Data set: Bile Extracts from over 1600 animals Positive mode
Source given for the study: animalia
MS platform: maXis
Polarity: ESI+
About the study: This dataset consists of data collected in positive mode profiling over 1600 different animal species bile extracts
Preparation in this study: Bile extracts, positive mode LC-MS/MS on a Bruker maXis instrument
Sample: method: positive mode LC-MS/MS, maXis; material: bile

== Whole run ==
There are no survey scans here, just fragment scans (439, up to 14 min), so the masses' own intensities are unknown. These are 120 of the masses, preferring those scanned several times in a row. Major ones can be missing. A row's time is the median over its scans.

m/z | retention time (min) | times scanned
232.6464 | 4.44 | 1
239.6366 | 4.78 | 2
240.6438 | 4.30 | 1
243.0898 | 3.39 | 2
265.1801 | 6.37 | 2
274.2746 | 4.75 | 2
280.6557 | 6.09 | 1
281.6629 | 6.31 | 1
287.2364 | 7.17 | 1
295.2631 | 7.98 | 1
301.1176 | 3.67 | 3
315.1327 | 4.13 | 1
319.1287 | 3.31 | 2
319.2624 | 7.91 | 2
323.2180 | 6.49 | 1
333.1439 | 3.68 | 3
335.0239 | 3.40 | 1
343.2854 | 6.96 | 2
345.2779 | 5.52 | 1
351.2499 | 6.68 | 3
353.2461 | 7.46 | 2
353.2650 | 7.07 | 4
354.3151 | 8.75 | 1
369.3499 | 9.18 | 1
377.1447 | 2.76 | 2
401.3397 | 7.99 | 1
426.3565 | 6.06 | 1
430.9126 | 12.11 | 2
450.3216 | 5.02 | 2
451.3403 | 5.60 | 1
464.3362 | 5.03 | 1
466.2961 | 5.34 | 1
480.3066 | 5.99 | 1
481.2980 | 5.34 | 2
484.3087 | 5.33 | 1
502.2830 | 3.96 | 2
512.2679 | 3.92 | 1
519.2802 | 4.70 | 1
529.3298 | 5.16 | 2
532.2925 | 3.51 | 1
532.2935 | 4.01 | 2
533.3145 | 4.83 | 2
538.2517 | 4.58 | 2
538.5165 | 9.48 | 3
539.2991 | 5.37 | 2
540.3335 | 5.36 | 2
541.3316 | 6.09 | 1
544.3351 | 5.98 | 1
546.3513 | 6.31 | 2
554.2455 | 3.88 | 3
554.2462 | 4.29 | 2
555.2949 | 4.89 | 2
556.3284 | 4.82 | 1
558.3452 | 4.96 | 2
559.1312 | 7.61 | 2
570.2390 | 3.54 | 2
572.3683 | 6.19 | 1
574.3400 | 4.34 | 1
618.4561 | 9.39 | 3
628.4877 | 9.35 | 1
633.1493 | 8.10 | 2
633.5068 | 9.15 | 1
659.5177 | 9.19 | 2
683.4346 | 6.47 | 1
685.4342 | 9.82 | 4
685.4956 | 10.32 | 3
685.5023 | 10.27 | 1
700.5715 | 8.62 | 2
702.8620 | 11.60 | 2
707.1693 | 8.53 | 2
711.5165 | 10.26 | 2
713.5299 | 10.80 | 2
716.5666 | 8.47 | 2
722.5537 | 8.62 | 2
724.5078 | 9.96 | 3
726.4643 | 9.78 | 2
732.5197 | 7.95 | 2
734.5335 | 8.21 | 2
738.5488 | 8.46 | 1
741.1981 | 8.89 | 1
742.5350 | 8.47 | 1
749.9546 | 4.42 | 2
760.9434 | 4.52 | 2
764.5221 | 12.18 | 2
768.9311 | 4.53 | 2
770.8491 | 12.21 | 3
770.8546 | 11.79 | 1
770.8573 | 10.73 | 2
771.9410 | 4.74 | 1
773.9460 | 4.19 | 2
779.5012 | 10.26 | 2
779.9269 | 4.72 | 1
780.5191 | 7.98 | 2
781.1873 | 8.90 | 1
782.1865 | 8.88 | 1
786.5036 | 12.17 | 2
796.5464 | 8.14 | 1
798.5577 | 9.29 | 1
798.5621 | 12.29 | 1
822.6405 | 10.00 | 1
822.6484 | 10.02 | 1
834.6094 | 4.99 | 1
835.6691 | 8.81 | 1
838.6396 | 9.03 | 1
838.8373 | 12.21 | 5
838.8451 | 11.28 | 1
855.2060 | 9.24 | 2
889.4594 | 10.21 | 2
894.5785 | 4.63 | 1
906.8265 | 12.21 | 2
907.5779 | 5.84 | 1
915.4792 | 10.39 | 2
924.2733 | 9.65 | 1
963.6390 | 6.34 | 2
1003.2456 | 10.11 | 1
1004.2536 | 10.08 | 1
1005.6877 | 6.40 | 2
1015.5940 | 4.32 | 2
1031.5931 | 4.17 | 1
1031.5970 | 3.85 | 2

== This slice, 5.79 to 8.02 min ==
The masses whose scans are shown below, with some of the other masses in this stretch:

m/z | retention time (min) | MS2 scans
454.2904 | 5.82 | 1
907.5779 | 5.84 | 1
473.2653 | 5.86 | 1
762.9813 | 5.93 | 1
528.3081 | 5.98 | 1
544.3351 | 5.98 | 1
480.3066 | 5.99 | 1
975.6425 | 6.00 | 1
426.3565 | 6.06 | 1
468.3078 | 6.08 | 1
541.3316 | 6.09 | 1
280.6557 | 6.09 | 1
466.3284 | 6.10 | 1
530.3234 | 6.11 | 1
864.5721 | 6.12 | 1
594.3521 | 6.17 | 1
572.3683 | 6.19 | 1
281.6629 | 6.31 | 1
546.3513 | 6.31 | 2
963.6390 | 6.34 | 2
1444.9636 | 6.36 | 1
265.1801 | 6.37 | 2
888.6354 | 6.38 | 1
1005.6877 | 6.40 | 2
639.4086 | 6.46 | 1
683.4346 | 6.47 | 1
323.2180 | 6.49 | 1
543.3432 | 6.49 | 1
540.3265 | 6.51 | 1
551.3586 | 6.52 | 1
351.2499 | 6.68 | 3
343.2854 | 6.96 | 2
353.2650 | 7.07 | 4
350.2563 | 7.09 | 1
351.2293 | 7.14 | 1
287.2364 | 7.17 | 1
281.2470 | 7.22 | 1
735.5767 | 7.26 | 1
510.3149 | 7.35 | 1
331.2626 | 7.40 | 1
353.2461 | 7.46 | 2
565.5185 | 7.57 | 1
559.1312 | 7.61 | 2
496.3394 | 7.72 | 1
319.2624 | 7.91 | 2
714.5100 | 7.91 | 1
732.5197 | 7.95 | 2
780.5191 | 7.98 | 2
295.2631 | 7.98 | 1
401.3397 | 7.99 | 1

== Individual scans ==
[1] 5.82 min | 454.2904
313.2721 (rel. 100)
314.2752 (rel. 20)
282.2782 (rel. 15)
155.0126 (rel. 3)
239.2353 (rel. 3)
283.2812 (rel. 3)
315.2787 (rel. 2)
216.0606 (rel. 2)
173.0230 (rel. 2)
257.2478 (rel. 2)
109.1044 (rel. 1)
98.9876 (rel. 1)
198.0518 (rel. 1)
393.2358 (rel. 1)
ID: [M+H]+ of LPE 16:0, C21H44NO7P (rule-based lipid annotation). Branching and the place of the chain on the backbone are not determined.
Peaks:
  282.2782 C18H36NO+
  313.2721 C19H37O3+

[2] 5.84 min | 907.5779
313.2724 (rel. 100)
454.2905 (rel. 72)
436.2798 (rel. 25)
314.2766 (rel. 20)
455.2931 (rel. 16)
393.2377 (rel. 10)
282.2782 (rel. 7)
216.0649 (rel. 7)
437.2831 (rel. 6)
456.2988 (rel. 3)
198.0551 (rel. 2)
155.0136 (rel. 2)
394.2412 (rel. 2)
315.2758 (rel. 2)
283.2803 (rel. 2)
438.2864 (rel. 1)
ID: Comes out with scan 1, and the two masses fit one molecule, C21H44NO7P, as [M+H]+ there and [2M+H]+ here. That would make the ion C42H89N2O14P2+.
Peaks:
  282.2782 C18H36NO+
  313.2724 C19H37O3+

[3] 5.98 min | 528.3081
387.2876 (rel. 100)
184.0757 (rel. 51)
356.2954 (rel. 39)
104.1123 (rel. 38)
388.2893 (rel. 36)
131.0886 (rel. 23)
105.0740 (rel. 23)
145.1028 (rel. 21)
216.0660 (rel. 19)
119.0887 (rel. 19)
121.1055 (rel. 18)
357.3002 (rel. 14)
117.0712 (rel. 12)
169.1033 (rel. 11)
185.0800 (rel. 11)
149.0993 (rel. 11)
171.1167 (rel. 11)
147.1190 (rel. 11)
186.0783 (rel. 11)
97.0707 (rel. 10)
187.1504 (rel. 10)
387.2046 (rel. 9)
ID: Best ion formula, uncertain: C27H47NO7P+. (p = 0.80). Likely class: Glycerophospholipids.
Peaks:
  117.0712 C9H9+
  171.1167 C13H15+
  184.0757 C12H10NO+
  216.0660 C12H10NO3+
  356.2954 C24H38NO+
  387.2876 C25H39O3+

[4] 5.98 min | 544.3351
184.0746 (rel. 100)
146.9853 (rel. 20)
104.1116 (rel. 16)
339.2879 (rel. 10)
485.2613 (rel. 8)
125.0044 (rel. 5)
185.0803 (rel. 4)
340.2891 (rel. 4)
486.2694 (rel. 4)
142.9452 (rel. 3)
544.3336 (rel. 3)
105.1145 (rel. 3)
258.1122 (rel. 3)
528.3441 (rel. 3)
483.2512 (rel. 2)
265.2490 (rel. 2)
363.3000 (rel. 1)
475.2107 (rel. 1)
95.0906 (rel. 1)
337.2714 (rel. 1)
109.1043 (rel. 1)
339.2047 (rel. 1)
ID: Ion formula C26H52NNaO7P+; adduct and structure open. (p = 0.95). Likely class: Glycerophospholipids.
Peaks:
  146.9853 C4H4O4P+
  485.2613 C23H43NaO7P+ (loss of C3H9N)
  544.3336 C26H52NNaO7P+ precursor

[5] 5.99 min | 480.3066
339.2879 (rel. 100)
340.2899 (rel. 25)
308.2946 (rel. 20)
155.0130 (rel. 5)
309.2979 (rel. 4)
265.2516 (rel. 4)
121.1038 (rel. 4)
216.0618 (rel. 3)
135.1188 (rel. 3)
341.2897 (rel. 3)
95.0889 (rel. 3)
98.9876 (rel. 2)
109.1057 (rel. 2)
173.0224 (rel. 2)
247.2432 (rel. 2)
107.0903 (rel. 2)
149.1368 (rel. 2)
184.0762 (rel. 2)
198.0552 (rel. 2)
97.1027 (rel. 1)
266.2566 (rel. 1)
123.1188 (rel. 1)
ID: Fragments are those of a lysophosphatidylethanolamine. Mass fits LPE 18:1, C23H46NO7P, as [M+H]+.
Peaks:
  265.2516 C18H33O+
  308.2946 C20H38NO+
  339.2879 C21H39O3+

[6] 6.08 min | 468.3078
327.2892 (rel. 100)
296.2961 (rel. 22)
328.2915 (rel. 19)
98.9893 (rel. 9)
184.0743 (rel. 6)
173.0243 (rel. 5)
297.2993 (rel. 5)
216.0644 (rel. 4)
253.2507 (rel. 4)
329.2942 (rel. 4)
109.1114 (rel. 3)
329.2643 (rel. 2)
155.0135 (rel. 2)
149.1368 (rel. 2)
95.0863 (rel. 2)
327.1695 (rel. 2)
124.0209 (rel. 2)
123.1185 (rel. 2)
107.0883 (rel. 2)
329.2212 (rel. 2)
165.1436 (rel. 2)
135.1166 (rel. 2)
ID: Ion formula C22H47NO7P+; adduct and structure open. (p = 1.00). Likely class: Glycerophospholipids.
Peaks:
  184.0743 C5H15NO4P+
  296.2961 C19H38NO+
  327.2892 C20H39O3+

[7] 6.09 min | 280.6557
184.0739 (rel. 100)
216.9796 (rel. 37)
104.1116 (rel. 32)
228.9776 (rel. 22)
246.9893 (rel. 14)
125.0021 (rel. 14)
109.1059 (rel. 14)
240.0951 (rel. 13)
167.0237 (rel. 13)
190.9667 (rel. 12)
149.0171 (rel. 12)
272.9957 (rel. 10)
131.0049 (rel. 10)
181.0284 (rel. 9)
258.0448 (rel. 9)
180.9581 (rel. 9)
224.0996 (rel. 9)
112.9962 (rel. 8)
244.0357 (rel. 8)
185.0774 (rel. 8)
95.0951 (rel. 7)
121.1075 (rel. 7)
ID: Formula: undetermined. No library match.

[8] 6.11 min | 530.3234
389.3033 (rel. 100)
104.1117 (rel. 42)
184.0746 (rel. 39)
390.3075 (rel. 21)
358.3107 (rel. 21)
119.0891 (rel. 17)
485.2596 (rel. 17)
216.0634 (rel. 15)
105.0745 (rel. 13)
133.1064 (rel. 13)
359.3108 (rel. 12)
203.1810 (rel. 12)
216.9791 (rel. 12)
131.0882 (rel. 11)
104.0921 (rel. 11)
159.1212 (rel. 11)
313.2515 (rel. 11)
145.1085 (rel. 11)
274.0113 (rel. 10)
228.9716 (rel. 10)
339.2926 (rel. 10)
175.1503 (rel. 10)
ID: Ion formula C27H49NO7P+; adduct and structure open. (p = 0.99). Likely class: Glycerophospholipids.
Peaks:
  203.1810 C15H23+
  216.0634 C5H15NO6P+
  216.9791 C6H4NO6P+•
  313.2515 C22H33O+
  358.3107 C24H40NO+
  389.3033 C25H41O3+

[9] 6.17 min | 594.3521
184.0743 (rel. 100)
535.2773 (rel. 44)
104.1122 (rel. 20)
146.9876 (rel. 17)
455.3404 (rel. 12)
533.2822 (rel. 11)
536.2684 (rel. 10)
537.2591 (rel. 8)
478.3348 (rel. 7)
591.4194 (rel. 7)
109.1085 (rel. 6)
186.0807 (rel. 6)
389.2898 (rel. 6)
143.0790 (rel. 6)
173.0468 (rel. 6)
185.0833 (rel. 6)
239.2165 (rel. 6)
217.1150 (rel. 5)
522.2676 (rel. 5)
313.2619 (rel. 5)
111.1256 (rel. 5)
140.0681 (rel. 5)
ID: Best ion formula, uncertain: C30H54NNaO7P+. A better scan would help confirm this. (p = 0.75).
Peaks:
  140.0681 C5H11NNaO2+
  535.2773 C27H45NaO7P+ (loss of C3H9N)

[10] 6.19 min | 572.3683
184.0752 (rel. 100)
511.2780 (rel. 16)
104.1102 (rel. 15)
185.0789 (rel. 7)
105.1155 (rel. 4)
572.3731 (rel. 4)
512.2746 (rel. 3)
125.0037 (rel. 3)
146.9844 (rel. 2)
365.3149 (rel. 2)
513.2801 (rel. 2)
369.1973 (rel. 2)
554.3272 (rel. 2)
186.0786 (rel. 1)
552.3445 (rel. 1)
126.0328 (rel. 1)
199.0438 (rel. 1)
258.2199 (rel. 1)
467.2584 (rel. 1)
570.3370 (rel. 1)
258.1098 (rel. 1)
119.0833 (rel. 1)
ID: Likely formula C30H54NO7P ([M+H]+, ion C30H55NO7P+). (p = 0.84). Likely class: Glycerophospholipids. A better scan would help confirm this.
Peaks:
  184.0752 C12H10NO+
  572.3731 C30H55NO7P+ precursor

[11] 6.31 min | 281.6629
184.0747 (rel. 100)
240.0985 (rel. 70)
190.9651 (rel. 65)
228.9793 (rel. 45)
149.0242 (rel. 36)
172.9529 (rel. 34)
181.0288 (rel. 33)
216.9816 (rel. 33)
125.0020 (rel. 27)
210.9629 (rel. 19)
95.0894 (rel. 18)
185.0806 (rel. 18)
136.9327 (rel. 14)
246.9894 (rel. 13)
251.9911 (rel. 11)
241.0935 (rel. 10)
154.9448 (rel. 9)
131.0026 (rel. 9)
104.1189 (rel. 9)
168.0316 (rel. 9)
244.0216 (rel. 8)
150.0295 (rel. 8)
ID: Formula: undetermined. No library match.

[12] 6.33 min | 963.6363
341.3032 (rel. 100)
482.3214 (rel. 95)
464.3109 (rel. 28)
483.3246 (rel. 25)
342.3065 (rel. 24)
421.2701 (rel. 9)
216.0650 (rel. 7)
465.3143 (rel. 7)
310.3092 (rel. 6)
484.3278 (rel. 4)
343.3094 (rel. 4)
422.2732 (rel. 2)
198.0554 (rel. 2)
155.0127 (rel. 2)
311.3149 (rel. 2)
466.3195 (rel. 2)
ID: Ion formula C46H97N2O14P2+; adduct and structure open. (p = 0.95). Likely class: Glycerophospholipids.
Peaks:
  310.3092 C20H40NO+
  341.3032 C21H41O3+

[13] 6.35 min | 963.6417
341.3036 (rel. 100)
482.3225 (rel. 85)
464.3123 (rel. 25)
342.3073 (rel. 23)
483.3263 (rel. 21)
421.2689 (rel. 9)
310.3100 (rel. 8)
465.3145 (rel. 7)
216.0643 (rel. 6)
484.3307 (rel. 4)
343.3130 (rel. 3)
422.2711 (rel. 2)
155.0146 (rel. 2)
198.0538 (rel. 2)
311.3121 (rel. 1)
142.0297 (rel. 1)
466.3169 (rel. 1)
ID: Ion formula C46H97N2O14P2+; adduct and structure open. (p = 0.95). Likely class: Glycerophospholipids.
Peaks:
  310.3100 C20H40NO+
  341.3036 C21H41O3+
  464.3123 C23H47NO6P+

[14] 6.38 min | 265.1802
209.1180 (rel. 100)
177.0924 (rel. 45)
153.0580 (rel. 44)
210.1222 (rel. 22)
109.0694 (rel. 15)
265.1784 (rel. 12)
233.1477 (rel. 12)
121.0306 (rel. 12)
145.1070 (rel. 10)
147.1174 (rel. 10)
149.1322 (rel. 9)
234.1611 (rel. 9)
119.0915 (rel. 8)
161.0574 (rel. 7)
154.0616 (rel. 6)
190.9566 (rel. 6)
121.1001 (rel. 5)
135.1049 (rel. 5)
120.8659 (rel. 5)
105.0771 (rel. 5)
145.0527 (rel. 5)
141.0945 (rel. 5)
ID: Likely formula C16H24O3 ([M+H]+, ion C16H25O3+). (p = 0.71).
Peaks:
  147.1174 C11H15+
  149.1322 C11H17+
  177.0924 C11H13O2+ (loss of C5H12O)
  209.1180 C12H17O3+ (loss of C4H8)
  265.1784 C16H25O3+ precursor

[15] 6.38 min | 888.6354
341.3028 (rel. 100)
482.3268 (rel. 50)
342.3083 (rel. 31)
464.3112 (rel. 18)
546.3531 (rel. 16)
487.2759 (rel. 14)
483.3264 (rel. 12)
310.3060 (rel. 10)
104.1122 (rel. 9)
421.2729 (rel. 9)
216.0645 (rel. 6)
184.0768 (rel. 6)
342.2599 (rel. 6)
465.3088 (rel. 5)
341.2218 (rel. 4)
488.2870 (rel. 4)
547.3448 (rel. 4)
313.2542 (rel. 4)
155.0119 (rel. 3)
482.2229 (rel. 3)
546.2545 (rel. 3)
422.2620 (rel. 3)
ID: Best ion formula, uncertain: C54H88NaO8+. The selected precursor is its M+1 isotope peak.

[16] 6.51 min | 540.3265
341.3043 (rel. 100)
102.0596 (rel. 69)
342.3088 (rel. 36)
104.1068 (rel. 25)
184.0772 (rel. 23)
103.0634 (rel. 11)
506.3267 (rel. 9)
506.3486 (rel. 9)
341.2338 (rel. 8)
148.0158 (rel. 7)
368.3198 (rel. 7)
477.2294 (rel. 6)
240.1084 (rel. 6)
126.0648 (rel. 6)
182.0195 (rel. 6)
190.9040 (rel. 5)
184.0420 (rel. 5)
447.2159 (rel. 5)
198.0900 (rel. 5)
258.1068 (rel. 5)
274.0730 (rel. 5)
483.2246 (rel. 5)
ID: Likely formula C25H50NO9P ([M+H]+, ion C25H51NO9P+). (p = 0.80). Likely class: Glycerophospholipids.
Candidates for C25H50NO9P [M+H]+, with the chance of each:
  0.20 CCCCCCCCCCCCCCCCCC(=O)OCC(O)COP(=O)(O)OCC(N)C(=O)OC
  0.11 CCCCCCCCCCCCCCCCCC(=O)OCC(O)COP(=O)(O)OC(C)C(N)C(=O)O
  0.07 CCCCCCCCCCCCCCCCCC(=O)OCC(O)COP(=O)(O)OCC(NC)C(=O)O
  0.03 CCCCCCCCCCCCCCCCCC(=O)OCC(O)COP(=O)(O)OCCNCC(=O)O (in silico)
  0.59 none of these
Peaks:
  104.1068 C5H14NO+
  148.0158 C4H7NO3P+
  184.0772 C12H10NO+
  198.0900 C6H17NO4P+
  341.2338 C19H33O5+
  341.3043 C21H41O3+

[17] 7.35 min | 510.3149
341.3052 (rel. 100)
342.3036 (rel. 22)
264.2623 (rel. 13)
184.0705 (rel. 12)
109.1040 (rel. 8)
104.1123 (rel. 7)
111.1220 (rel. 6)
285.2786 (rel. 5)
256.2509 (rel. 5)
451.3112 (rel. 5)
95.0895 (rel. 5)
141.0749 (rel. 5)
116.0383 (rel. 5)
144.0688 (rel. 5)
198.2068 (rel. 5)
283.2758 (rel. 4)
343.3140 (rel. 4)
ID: Best ion formula, uncertain: C24H49NO8P+. (p = 0.76). Likely class: Glycerophospholipids.
Peaks:
  285.2786 C18H37O2+
  341.3052 C21H41O3+

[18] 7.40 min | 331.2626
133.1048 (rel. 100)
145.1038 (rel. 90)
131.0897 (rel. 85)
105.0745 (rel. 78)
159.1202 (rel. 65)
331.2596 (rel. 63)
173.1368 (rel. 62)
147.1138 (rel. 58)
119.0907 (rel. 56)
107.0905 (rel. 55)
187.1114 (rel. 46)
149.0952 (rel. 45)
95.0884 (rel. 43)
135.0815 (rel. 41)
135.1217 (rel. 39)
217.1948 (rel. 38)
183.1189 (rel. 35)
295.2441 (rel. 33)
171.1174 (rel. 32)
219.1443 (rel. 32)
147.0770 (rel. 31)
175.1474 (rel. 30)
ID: Precursor loses 2 H2O to 295.2441. By mass alone: 171.1174 C13H15+, 135.0815 C9H11O+. Formula: undetermined. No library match.

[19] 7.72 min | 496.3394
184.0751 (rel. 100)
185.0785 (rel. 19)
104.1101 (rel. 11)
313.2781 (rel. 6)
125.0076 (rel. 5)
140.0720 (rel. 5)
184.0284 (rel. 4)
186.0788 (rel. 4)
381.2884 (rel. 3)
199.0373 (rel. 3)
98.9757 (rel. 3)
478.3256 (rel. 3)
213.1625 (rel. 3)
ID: Ion formula C24H51NO7P+; adduct and structure open. (p = 0.99). Likely class: Glycerophospholipids.
Peaks:
  140.0720 C7H10NO2+
  184.0751 C12H10NO+

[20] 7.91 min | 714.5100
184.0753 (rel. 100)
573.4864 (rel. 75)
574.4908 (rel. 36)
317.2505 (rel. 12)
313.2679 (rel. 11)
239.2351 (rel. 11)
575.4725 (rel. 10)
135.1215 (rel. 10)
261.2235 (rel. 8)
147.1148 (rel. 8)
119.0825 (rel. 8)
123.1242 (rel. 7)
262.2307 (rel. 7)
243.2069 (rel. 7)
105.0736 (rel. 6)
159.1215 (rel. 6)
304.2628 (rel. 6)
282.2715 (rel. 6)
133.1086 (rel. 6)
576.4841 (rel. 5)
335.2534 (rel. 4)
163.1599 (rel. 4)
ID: Best ion formula, uncertain: C39H73NO8P+. A better scan would help confirm this. (p = 0.75).
Peaks:
  184.0753 C12H10NO+
  261.2235 C18H29O+
  304.2628 C20H34NO+
  573.4864 C37H65O4+

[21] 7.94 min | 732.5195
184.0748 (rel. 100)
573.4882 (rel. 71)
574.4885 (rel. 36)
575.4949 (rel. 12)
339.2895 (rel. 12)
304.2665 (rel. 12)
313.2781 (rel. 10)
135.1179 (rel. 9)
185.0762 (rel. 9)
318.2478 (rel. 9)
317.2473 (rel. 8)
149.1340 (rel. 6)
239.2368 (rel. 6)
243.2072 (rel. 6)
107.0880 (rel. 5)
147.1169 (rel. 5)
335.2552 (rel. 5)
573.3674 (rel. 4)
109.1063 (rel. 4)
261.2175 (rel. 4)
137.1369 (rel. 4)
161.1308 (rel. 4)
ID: Best ion formula, uncertain: C39H75NO9P+. A better scan would help confirm this. (p = 0.70).
Peaks:
  135.1179 C10H15+
  147.1169 C11H15+
  239.2368 C16H31O+
  317.2473 C21H33O2+
  339.2895 C21H39O3+
  573.4882 C37H65O4+

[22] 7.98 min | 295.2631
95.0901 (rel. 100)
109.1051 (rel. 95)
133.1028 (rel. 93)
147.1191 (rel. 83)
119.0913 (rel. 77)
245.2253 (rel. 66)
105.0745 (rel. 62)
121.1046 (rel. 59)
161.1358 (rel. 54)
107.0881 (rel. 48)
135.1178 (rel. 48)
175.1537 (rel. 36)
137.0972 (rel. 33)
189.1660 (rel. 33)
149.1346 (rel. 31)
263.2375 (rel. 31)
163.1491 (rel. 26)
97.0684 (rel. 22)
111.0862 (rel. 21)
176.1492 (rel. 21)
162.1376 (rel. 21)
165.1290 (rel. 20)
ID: Ion formula C19H35O2+; adduct and structure open. A better scan would help confirm this. Much of the strong signal is not assigned to this ion.

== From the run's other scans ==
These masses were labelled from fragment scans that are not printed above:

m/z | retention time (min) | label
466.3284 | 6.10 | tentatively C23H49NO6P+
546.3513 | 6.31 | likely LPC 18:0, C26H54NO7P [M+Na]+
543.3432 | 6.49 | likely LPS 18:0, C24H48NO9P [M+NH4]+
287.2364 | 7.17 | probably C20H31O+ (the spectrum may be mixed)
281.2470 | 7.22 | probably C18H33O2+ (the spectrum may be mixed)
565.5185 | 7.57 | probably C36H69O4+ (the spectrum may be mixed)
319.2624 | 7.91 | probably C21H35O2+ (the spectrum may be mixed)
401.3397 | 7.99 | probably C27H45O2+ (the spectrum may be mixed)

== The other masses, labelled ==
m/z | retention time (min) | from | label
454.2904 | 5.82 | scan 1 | LPE 16:0, C21H44NO7P [M+H]+
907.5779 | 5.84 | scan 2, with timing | probably [2M+H]+ of the molecule that gives 454.2904 (LPE 16:0)
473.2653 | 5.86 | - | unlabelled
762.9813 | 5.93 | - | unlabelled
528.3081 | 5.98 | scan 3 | tentatively C27H47NO7P+
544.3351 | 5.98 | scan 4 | C26H52NNaO7P+
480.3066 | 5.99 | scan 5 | LPE 18:1, C23H46NO7P [M+H]+
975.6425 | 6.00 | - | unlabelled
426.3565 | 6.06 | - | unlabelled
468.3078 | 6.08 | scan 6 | C22H47NO7P+
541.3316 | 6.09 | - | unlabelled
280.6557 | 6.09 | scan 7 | unlabelled
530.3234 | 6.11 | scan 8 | C27H49NO7P+
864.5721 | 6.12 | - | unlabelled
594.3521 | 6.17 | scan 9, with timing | probably [M+Na]+ of the molecule that gives 572.3683 (C30H54NO7P)
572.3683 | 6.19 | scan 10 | probably C30H54NO7P [M+H]+
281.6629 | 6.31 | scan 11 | unlabelled
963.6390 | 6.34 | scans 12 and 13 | C46H97N2O14P2+
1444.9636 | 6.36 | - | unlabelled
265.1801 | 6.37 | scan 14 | probably C16H24O3 [M+H]+
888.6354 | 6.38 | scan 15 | perhaps an isotope peak of C54H88NaO8+
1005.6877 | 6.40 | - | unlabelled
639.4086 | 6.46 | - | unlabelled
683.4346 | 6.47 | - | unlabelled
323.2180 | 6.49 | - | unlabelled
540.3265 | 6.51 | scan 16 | probably C25H50NO9P [M+H]+
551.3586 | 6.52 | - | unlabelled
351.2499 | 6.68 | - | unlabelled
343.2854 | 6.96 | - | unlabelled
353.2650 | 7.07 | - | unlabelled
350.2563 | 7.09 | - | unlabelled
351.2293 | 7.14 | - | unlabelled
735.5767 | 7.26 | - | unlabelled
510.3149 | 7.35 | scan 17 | tentatively C24H49NO8P+
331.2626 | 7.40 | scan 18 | unlabelled
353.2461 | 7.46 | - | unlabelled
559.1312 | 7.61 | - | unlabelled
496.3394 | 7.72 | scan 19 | C24H51NO7P+
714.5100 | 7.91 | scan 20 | tentatively C39H73NO8P+
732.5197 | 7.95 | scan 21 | tentatively C39H75NO9P+
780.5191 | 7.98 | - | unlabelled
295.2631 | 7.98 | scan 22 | probably C19H35O2+ (the spectrum may be mixed)

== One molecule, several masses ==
- At 5.82 min, 2 masses probably come from one molecule, LPE 16:0 (C21H44NO7P): 454.2904 [M+H]+ and 907.5779 [2M+H]+.
- At 6.19 min, 2 masses probably come from one molecule, C30H54NO7P: 572.3683 [M+H]+ and 594.3521 [M+Na]+.